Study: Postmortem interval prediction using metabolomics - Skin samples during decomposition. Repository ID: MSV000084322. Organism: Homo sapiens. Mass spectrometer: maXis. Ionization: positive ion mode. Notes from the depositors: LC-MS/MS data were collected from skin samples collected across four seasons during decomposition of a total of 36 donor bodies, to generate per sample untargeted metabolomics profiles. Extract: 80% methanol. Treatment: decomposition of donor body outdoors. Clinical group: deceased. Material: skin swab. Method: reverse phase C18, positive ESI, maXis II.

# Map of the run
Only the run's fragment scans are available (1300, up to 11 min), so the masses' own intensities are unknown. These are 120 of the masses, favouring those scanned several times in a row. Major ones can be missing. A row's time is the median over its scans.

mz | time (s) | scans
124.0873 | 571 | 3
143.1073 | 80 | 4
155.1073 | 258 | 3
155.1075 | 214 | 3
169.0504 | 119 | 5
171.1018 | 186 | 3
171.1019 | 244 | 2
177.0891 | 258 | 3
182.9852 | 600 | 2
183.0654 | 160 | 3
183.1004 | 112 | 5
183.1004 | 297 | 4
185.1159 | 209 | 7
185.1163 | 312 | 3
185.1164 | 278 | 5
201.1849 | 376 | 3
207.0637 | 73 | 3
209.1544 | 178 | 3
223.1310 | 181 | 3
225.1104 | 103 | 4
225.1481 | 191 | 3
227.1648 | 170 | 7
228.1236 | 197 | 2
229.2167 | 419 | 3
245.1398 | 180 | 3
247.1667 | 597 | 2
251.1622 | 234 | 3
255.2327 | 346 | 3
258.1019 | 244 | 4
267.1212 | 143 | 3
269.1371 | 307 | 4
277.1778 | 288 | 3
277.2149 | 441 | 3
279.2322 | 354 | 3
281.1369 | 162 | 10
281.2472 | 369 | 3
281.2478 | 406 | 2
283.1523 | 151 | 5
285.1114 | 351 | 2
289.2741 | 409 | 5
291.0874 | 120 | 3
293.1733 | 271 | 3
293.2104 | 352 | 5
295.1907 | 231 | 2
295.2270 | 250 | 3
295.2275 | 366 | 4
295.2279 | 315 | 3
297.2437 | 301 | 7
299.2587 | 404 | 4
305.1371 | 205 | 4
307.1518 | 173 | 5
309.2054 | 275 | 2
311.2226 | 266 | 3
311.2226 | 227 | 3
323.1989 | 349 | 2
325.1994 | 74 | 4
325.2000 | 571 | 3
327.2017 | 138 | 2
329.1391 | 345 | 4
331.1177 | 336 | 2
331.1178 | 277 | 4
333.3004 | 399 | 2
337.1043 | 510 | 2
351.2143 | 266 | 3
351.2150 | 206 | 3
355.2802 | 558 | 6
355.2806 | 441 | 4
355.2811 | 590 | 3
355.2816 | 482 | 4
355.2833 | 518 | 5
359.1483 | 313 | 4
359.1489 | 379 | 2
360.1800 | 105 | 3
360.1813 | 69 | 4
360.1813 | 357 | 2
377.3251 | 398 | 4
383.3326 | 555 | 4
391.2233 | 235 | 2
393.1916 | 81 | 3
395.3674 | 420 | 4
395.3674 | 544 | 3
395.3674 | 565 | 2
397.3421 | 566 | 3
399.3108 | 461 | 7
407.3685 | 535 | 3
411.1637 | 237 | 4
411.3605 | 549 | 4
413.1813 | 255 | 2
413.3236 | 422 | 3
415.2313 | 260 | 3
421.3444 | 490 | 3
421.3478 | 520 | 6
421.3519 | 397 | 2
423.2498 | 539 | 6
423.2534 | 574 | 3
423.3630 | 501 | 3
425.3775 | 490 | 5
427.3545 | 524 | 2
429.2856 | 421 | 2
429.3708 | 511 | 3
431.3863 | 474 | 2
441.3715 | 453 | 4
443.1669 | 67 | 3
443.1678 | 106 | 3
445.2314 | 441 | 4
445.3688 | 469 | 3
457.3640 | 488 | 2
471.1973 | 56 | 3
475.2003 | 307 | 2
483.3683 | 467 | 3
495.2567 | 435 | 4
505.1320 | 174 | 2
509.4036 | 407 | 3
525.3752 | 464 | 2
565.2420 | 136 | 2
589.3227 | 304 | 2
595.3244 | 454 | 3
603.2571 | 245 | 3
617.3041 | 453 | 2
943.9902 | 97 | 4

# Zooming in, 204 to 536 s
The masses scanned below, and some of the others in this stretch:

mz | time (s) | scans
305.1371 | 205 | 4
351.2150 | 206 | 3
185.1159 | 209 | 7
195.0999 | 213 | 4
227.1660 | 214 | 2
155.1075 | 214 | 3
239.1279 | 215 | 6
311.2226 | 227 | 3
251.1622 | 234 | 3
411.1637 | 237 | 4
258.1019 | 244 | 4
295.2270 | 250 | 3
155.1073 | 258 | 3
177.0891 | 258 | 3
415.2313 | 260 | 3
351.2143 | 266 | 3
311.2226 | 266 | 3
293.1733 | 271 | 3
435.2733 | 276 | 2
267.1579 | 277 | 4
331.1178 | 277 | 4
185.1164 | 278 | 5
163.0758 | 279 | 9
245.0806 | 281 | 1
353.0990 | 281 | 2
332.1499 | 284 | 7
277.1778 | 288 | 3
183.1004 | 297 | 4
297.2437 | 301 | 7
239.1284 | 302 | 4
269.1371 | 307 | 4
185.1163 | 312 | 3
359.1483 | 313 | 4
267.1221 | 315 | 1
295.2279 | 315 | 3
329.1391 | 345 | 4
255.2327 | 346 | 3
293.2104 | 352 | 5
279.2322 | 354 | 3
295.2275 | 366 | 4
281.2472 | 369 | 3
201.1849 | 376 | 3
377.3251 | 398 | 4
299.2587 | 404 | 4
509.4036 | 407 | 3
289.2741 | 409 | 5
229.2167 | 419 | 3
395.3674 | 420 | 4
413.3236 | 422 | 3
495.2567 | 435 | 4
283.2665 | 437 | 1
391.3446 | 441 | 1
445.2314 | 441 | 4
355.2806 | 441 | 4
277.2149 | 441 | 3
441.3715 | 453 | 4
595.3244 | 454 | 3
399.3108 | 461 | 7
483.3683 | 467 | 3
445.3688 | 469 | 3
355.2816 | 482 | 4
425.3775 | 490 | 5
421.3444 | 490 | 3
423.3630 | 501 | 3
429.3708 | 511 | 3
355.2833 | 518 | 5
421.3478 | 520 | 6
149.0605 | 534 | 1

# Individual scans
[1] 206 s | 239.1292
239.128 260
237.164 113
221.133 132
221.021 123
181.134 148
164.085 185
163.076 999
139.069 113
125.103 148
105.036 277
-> Ion formula probably C13H19O4+. A better scan would help confirm this.

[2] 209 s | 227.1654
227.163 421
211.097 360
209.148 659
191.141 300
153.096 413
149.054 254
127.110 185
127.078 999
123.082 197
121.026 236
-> Ion formula probably C13H23O3+. A better scan would help confirm this. Much of the strong signal is not assigned to this ion.

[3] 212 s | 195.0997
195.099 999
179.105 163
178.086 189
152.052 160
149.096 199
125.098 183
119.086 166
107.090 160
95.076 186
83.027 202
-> Ion formula probably C11H15O3+. A better scan would help confirm this.

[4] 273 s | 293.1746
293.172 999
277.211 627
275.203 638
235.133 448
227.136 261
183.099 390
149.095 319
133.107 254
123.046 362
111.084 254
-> Ion formula probably C17H25O4+. A better scan would help confirm this. Much of the strong signal is not assigned to this ion.

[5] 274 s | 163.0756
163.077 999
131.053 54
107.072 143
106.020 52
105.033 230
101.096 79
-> Ion formula probably C10H11O2+.

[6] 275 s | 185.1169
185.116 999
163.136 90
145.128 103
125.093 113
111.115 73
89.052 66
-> Ion formula probably C10H17O3+. A better scan would help confirm this.

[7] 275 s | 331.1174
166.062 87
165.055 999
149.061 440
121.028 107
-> C18H19O6+; most likely C18H18O6 as [M+H]+. No structure assigned. Estimated probability 0.92. Class: Benzene and substituted derivatives. A better scan would help confirm this.
Peak formulas, by exact mass:
  m/z 121.028 C7H5O2+
  m/z 149.061 C9H9O2+
  m/z 165.055 C9H9O3+
Possible structures for C18H18O6 [M+H]+ (probability):
  0.07 O=C(OCCOCCOC(=O)c1ccc(O)cc1)c1ccccc1 (in silico)
  0.04 O=C(OCCOCCOC(=O)c1ccccc1O)c1ccccc1 (in silico)
  0.89 none of these

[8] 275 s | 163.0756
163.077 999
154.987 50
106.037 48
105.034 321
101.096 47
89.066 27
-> The ion is C10H11O2+. A better scan would help confirm this. Estimated probability 0.98.
Peak formulas, by exact mass:
  m/z 105.034 C7H5O+ loss of C3H6O
  m/z 163.077 C10H11O2+ precursor
Possible structures for C10H10O2 [M+H]+ (probability):
  0.26 Benzoylacetone, CC(=O)CC(=O)c1ccccc1
  0.19 Allyl benzoate, C=CCOC(=O)c1ccccc1
  0.55 none of these

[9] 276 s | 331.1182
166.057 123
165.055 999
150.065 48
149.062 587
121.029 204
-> C18H19O6+; most likely C18H18O6 as [M+H]+. No structure assigned. A better scan would help confirm this. Estimated probability 0.71.
Peak formulas, by exact mass:
  m/z 121.029 C7H5O2+
  m/z 165.055 C9H9O3+

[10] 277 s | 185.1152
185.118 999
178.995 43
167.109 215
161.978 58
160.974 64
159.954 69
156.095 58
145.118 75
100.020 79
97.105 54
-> Ion formula probably C10H17O3+. A better scan would help confirm this.

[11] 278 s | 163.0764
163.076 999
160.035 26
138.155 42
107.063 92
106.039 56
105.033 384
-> C10H11O2+; most likely C10H10O2 as [M+H]+. No structure assigned. A better scan would help confirm this. Estimated probability 0.71.
Peak formulas, by exact mass:
  m/z 105.033 C7H5O+ loss of C3H6O
  m/z 163.076 C10H11O2+ precursor
Possible structures for C10H10O2 [M+H]+ (probability):
  0.20 Allyl benzoate, C=CCOC(=O)c1ccccc1
  0.09 Benzoylacetone, CC(=O)CC(=O)c1ccccc1
  0.06 1-(7-methoxycyclohepta-1,3,4,6-tetraen-1-yl)ethanone, COC1=CC=C=CC=C1C(C)=O
  0.65 none of these

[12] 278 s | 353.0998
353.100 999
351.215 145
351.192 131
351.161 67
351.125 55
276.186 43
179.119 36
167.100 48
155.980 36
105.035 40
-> Elutes with scan 7, and the two masses fit one molecule, C18H18O6, as [M+H]+ there and [M+Na]+ here. The ion is then C18H18NaO6+.

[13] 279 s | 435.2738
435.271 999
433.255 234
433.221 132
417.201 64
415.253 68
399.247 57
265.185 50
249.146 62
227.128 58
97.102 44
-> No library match. No formula scored well. Low-mass fragments fit 97.102 C7H13+.

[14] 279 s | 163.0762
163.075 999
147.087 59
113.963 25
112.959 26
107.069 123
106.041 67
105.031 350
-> The ion is C10H11O2+. A better scan would help confirm this.

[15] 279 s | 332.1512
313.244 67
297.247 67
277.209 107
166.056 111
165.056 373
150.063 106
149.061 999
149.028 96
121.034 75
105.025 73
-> C18H22NO5+; most likely C18H18O5 as [M+NH4]+. No structure assigned. A better scan would help confirm this. Estimated probability 0.86.
Peak formulas, by exact mass:
  m/z 149.061 C9H9O2+
  m/z 165.056 C9H9O3+
Possible structures for C18H18O5 [M+NH4]+ (probability):
  0.43 Diethylene glycol dibenzoate, O=C(OCCOCCOC(=O)c1ccccc1)c1ccccc1
  0.57 none of these

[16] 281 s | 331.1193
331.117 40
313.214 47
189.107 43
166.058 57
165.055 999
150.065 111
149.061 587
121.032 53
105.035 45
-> C18H19O6+; most likely C18H18O6 as [M+H]+. No structure assigned. Estimated probability 0.91. Class: Benzene and substituted derivatives. A better scan would help confirm this.
Peak formulas, by exact mass:
  m/z 105.035 C7H5O+
  m/z 149.061 C9H9O2+
  m/z 165.055 C9H9O3+
  m/z 331.117 C18H19O6+ precursor
Possible structures for C18H18O6 [M+H]+ (probability):
  0.07 O=C(OCCOCCOC(=O)c1ccc(O)cc1)c1ccccc1 (in silico)
  0.04 O=C(OCCOCCOC(=O)c1ccccc1O)c1ccccc1 (in silico)
  0.89 none of these

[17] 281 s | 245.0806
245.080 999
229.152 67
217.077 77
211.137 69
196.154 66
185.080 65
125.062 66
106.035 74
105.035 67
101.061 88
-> The ion is C12H14NaO4+. Another ion of the same compound would help confirm this.

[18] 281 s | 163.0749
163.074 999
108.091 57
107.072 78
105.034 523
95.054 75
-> C10H11O2+; most likely C10H10O2 as [M+H]+. No structure assigned. Estimated probability 0.77.
Peak formulas, by exact mass:
  m/z 105.034 C7H5O+ loss of C3H6O
  m/z 163.074 C10H11O2+ precursor
Possible structures for C10H10O2 [M+H]+ (probability):
  0.18 1-(7-methoxycyclohepta-1,3,4,6-tetraen-1-yl)ethanone, COC1=CC=C=CC=C1C(C)=O
  0.15 Allyl benzoate, C=CCOC(=O)c1ccccc1
  0.15 Benzoylacetone, CC(=O)CC(=O)c1ccccc1
  0.52 none of these

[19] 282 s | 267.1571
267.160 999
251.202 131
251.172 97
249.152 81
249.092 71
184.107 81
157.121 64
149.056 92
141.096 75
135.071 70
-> Ion formula probably C15H23O4+. A better scan would help confirm this.

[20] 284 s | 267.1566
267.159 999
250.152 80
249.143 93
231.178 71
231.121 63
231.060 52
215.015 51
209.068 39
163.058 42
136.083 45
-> Ion formula probably C15H23O4+. A better scan would help confirm this.

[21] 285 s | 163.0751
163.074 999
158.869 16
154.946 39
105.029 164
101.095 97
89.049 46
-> The ion is C10H11O2+. A better scan would help confirm this.

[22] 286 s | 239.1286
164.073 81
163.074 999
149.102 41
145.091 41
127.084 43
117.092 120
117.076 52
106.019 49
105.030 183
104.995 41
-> C13H19O4+; most likely C13H18O4 as [M+H]+. No structure assigned. Estimated probability 0.93. Class: Benzene and substituted derivatives. A better scan would help confirm this.
Peak formulas, by exact mass:
  m/z 117.092 C6H13O2+
  m/z 163.074 C10H11O2+ loss of C3H8O2

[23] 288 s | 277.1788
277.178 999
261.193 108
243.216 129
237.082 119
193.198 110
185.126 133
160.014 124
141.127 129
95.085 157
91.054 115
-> Ion formula probably C15H26NaO3+. A better scan would help confirm this.

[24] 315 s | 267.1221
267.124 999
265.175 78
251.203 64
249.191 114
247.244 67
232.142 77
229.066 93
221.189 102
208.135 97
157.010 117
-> Ion formula probably C14H19O5+. The call may need more than this one scan.

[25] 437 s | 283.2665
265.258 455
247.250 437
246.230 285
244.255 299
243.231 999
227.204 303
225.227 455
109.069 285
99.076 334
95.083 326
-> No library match. No formula scored well. Precursor loses H2O to 265.258, C4H8 to 227.204.

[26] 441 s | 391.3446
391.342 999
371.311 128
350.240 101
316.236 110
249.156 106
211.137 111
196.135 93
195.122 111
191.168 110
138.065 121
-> Ion formula probably C22H47O5+. A better scan would help confirm this.

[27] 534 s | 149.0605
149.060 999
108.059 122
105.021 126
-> Ion formula probably C9H9O2+. Possibly formed in the source.

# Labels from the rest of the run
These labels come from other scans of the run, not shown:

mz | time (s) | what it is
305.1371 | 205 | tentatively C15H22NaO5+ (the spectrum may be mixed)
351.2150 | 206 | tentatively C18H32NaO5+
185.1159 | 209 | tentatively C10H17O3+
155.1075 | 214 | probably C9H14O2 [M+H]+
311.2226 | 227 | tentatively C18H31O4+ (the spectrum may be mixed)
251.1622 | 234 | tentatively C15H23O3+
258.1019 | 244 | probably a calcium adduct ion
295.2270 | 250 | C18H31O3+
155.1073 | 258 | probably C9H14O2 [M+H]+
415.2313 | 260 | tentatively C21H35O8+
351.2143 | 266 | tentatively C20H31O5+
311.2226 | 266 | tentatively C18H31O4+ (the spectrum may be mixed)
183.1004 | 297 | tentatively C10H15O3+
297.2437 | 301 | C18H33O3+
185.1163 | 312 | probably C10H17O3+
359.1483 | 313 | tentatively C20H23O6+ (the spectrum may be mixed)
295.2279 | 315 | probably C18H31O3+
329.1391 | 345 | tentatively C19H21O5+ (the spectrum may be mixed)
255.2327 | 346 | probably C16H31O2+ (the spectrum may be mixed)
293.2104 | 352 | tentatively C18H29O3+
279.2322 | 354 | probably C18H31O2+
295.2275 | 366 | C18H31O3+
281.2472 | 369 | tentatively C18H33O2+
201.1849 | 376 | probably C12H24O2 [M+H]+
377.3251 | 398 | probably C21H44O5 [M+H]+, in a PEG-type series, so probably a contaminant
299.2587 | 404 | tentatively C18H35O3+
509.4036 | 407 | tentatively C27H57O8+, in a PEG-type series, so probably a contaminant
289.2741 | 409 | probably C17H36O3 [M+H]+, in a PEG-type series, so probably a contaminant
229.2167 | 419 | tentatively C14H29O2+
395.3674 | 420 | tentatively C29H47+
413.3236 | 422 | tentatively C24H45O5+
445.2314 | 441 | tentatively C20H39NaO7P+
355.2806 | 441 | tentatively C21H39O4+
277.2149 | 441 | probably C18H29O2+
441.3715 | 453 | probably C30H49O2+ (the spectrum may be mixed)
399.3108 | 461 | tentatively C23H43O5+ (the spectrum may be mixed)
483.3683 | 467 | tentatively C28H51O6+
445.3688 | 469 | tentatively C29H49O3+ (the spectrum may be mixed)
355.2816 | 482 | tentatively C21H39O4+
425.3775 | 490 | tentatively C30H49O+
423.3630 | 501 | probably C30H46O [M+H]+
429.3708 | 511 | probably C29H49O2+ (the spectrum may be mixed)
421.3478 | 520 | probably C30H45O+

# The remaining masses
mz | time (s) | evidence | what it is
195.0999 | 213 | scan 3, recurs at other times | tentatively C11H15O3+ (perhaps background, or a peak's tail)
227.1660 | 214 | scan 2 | tentatively C13H23O3+ (the spectrum may be mixed)
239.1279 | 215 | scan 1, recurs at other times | tentatively C13H19O4+ (perhaps background, or a peak's tail)
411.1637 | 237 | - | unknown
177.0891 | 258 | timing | probably [M+Na]+ of the molecule that gives 155.1073 (C9H14O2)
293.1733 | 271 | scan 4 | tentatively C17H25O4+ (the spectrum may be mixed)
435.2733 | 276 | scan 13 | unknown
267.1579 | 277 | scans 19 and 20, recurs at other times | tentatively C15H23O4+ (perhaps background, or a peak's tail)
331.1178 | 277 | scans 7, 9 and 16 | probably C18H18O6 [M+H]+
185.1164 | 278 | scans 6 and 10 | tentatively C10H17O3+
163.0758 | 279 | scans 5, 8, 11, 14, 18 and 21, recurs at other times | probably C10H10O2 [M+H]+ (perhaps background, or a peak's tail)
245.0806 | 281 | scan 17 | probably C12H14NaO4+
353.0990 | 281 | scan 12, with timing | probably [M+Na]+ of the molecule that gives 331.1178 (C18H18O6)
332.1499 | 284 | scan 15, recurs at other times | probably C18H18O5 [M+NH4]+ (perhaps background, or a peak's tail)
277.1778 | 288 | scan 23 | tentatively C15H26NaO3+
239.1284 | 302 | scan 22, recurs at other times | probably C13H18O4 [M+H]+ (perhaps background, or a peak's tail)
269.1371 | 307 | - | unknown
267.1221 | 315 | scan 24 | tentatively C14H19O5+
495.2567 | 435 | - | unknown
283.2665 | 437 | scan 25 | unknown
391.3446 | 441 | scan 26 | tentatively C22H47O5+
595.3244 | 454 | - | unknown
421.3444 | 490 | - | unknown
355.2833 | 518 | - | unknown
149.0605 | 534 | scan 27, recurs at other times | tentatively C9H9O2+ (perhaps background, or a peak's tail)

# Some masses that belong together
- At 258 s, 2 masses probably come from one molecule, C9H14O2: 155.1073 [M+H]+ and 177.0891 [M+Na]+.
- At 277 s, 2 masses probably come from one molecule, C18H18O6: 331.1178 [M+H]+ and 353.0990 [M+Na]+.